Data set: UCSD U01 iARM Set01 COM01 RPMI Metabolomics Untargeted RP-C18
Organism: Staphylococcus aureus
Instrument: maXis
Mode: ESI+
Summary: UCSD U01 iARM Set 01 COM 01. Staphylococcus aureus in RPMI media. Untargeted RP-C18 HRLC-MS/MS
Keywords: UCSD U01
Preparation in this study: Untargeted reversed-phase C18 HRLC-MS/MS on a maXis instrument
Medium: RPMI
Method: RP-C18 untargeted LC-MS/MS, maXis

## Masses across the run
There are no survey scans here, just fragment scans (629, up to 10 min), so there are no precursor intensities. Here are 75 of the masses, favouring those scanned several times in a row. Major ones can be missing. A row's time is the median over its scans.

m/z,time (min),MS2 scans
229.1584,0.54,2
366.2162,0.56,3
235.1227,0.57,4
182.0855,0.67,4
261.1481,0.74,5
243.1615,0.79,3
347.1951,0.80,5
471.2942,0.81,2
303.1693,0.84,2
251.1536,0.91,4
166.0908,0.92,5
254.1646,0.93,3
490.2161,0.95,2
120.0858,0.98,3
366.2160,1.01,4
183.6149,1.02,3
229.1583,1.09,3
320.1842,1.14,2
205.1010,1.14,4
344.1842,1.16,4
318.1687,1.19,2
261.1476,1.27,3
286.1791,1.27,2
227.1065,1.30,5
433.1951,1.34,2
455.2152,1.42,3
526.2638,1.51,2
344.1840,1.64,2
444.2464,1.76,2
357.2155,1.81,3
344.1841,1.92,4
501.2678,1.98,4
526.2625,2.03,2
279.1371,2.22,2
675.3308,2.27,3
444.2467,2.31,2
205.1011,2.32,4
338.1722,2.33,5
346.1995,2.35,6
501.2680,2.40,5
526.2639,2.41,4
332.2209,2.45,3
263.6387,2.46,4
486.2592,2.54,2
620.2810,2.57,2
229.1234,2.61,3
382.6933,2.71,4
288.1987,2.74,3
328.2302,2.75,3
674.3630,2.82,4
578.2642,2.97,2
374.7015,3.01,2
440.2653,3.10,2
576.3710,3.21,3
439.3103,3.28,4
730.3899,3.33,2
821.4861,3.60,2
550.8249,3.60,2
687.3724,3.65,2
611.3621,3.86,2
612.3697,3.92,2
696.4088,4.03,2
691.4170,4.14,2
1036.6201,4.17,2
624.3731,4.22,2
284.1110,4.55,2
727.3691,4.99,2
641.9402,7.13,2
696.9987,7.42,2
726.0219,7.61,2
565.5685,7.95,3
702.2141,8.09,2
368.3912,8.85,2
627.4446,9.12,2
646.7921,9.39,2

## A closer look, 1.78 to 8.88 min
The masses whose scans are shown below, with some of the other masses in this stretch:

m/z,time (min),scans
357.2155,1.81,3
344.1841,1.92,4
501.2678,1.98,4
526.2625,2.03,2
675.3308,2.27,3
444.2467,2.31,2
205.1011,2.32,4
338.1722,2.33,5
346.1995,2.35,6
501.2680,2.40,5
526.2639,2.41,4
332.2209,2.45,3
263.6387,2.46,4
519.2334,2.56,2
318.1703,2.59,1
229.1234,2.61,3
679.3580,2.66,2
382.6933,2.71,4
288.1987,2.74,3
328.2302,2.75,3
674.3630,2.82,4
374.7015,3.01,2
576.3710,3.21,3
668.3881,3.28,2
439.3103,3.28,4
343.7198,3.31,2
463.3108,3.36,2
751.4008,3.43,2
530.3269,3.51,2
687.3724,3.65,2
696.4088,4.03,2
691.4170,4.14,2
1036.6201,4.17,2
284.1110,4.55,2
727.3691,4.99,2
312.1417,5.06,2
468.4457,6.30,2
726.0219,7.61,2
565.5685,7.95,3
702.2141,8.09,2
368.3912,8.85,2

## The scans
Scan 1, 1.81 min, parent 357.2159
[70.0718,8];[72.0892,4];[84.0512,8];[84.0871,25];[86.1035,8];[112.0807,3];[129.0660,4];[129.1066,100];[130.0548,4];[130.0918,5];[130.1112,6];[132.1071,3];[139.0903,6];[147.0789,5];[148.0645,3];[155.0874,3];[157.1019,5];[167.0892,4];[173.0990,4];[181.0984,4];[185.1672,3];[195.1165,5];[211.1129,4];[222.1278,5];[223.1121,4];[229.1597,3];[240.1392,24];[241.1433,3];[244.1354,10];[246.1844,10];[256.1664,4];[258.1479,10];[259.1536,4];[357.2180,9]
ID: Tentative composition C16H29N4O5+. This spectrum alone may not be enough to confirm it. Much of the strong signal is not assigned to this ion.

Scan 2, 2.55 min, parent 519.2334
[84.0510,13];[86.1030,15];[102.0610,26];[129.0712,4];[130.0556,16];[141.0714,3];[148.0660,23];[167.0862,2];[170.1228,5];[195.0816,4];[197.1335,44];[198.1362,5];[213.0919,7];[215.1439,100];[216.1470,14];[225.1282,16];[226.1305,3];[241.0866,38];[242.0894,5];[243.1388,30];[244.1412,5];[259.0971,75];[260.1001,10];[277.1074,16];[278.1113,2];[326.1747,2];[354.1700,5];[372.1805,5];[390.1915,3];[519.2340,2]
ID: Tentative composition C21H35N4O11+. This scan alone may not settle the call.
Peak formulas, by exact mass:
- 195.0816 = C14H11O+
- 197.1335 = C15H17+
- 213.0919 = C14H13O2+
- 215.1439 = C15H19O+
- 225.1282 = C16H17O+
- 241.0866 = C15H13O3+
- 243.1388 = C16H19O2+
- 519.2340 = C21H35N4O11+ (precursor)

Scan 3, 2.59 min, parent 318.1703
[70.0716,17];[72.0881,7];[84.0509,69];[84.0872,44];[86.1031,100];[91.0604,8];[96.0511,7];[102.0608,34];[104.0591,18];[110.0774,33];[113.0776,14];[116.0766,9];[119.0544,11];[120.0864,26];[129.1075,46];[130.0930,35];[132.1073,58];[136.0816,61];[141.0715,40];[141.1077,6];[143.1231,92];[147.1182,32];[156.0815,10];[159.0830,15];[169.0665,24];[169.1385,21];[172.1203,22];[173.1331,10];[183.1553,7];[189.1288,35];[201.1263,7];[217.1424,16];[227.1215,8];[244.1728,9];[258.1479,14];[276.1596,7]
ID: Mass differences fit C2H4O2 to 258.1479, C5H7NO3 to 189.1288. No confident formula. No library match.

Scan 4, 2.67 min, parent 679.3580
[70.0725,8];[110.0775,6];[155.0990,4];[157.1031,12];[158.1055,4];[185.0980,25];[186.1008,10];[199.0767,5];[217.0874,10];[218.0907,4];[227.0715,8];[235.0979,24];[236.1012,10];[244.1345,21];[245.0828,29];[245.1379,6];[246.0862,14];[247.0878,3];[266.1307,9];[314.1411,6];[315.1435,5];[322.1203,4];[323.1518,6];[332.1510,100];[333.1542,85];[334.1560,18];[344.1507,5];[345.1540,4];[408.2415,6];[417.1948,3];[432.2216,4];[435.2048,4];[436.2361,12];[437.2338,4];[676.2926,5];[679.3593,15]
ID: Ion C29H47N10O9+, likely [M+H]+ of C29H46N10O9; structure open. This scan alone may not settle the call.
Structure candidates for C29H46N10O9 [M+H]+, most likely first:
- 42% CC(C)CC(NC(=O)CNC(=O)C(CCC(N)=O)NC(=O)C(N)Cc1cnc[nH]1)C(=O)N1CCCC1C(=O)NC(CCC(N)=O)C(=O)O
- 5% CCC(C)C(NC(=O)CNC(=O)C(CCC(N)=O)NC(=O)C(N)Cc1cnc[nH]1)C(=O)N1CCCC1C(=O)NC(CCC(N)=O)C(=O)O (in silico)
- 53% not listed

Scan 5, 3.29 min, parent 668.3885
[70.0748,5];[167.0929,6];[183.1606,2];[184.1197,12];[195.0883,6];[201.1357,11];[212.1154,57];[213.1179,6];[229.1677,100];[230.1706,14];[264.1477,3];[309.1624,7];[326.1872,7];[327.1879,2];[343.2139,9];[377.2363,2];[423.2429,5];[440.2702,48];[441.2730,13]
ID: No confident formula. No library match.

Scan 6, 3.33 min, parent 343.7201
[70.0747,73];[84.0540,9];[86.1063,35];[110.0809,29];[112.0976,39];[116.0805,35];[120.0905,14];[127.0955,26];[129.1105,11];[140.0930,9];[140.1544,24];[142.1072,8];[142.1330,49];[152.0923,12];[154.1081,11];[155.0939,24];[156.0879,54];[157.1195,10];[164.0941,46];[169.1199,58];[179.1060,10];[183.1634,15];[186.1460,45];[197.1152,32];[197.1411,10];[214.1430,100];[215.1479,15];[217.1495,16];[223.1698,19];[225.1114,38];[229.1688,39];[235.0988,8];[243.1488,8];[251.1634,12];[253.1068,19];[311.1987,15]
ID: No confident formula. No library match.

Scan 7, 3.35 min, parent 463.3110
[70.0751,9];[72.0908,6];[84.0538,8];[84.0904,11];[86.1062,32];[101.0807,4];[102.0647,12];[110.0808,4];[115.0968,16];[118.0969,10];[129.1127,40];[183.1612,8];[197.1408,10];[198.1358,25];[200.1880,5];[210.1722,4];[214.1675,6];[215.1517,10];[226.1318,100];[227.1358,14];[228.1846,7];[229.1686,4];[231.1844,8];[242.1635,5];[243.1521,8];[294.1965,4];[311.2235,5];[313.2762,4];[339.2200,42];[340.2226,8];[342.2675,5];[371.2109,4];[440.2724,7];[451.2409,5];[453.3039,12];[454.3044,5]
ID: No confident formula. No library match.

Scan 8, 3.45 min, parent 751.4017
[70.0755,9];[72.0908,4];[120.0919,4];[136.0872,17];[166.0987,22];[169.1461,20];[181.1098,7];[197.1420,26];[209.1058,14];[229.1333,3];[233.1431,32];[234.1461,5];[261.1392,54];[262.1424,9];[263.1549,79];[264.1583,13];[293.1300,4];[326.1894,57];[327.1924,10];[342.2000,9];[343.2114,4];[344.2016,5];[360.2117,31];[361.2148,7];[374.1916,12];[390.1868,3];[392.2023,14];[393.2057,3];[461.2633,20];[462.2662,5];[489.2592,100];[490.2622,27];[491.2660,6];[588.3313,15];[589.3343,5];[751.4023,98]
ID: Ranked ion formulas (unconfirmed): C38H59N2O13+, score 0.17. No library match.

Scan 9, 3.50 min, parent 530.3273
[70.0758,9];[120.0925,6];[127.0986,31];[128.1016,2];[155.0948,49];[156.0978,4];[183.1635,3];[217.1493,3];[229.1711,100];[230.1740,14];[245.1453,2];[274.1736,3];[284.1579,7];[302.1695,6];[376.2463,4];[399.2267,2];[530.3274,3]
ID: Ranked ion formulas (unconfirmed): C27H49NO7P+, score 0.30. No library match.

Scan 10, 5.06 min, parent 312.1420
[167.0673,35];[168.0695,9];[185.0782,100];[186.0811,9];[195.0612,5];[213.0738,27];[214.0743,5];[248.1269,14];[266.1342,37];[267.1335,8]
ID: Mass differences fit CH2O2 to 266.1342, CH2O2 + H2O to 248.1269. Ranked ion formulas (unconfirmed): C13H23NNaO6+, score 0.16. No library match.

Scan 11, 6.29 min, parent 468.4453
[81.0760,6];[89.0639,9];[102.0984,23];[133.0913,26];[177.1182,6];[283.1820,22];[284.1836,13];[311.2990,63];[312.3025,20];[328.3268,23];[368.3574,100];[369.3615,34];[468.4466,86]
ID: Tentative composition C29H58NO3+. This spectrum alone may not be enough to confirm it. Much of the strong signal is not assigned to this ion.

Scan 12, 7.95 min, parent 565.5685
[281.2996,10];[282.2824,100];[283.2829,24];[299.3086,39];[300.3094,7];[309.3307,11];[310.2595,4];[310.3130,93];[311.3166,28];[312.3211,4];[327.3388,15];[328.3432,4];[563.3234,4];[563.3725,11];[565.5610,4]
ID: [M+H]+ of C36H72N2O2; probably N-[2-(hexadecanoylamino)ethyl]octadecanamide, CCCCCCCCCCCCCCCCCC(=O)NCCNC(=O)CCCCCCCCCCCCCCC or a near isomer. Class: Fatty Acyls.
Peak formulas, by exact mass:
- 282.2824 = C18H36NO+
- 299.3086 = C18H39N2O+
- 310.3130 = C20H40NO+
- 327.3388 = C20H43N2O+
- 565.5610 = C36H73N2O2+ (precursor)

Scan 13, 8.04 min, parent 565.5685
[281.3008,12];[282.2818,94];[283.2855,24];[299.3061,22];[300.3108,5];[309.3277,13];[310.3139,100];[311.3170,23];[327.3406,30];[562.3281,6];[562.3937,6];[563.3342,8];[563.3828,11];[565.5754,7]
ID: [M+H]+ of C36H72N2O2; probably N-[2-(hexadecanoylamino)ethyl]octadecanamide, CCCCCCCCCCCCCCCCCC(=O)NCCNC(=O)CCCCCCCCCCCCCCC or a near isomer. Class: Fatty Acyls.
Peak formulas, by exact mass:
- 282.2818 = C18H36NO+
- 299.3061 = C18H39N2O+
- 309.3277 = C20H41N2+
- 310.3139 = C20H40NO+
- 327.3406 = C20H43N2O+

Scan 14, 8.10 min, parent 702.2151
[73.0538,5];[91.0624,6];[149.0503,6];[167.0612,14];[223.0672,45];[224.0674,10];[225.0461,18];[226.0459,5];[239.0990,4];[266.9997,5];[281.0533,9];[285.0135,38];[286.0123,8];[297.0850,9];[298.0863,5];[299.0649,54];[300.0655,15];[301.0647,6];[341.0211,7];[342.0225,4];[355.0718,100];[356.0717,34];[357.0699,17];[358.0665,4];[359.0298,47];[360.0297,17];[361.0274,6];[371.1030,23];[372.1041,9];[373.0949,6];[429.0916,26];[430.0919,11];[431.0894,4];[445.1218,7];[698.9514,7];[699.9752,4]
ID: Reads as siloxane background ion.

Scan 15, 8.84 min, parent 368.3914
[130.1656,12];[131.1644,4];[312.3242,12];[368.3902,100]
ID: Composition C24H50NO+; not identified further. This scan alone may not settle the call.

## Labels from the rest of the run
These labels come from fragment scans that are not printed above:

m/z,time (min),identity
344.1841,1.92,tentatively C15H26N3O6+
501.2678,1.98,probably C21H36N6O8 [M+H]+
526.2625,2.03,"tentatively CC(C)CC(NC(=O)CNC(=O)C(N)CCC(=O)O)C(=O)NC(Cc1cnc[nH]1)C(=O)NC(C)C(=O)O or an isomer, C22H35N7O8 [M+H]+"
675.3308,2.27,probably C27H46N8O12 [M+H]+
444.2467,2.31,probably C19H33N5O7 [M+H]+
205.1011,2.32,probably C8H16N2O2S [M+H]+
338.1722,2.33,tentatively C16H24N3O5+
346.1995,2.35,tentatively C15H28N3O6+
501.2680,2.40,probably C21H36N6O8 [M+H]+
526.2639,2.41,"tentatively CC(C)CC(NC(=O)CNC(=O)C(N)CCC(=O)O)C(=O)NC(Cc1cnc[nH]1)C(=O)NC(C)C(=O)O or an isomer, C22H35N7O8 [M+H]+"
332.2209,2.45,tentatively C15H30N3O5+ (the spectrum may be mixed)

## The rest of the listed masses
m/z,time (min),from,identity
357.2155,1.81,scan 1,tentatively C16H29N4O5+ (the spectrum may be mixed)
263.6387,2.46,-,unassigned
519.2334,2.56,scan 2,tentatively C21H35N4O11+
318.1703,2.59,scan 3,unassigned
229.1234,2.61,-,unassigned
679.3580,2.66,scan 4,probably C29H46N10O9 [M+H]+
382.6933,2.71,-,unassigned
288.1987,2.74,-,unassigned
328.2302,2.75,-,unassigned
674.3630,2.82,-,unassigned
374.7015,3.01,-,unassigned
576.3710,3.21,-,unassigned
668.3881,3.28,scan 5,unassigned
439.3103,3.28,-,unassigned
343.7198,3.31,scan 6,unassigned
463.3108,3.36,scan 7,unassigned
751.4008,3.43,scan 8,unassigned
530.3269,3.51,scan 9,unassigned
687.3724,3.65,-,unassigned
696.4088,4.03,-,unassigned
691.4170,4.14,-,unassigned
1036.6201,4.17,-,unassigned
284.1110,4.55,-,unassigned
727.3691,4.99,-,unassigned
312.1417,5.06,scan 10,unassigned
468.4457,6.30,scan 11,tentatively C29H58NO3+ (the spectrum may be mixed)
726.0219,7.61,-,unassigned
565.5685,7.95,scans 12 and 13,"likely N-[2-(hexadecanoylamino)ethyl]octadecanamide or an isomer, C36H72N2O2 [M+H]+, usually a lab contaminant"
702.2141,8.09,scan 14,probably a siloxane background ion
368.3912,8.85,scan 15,probably C24H50NO+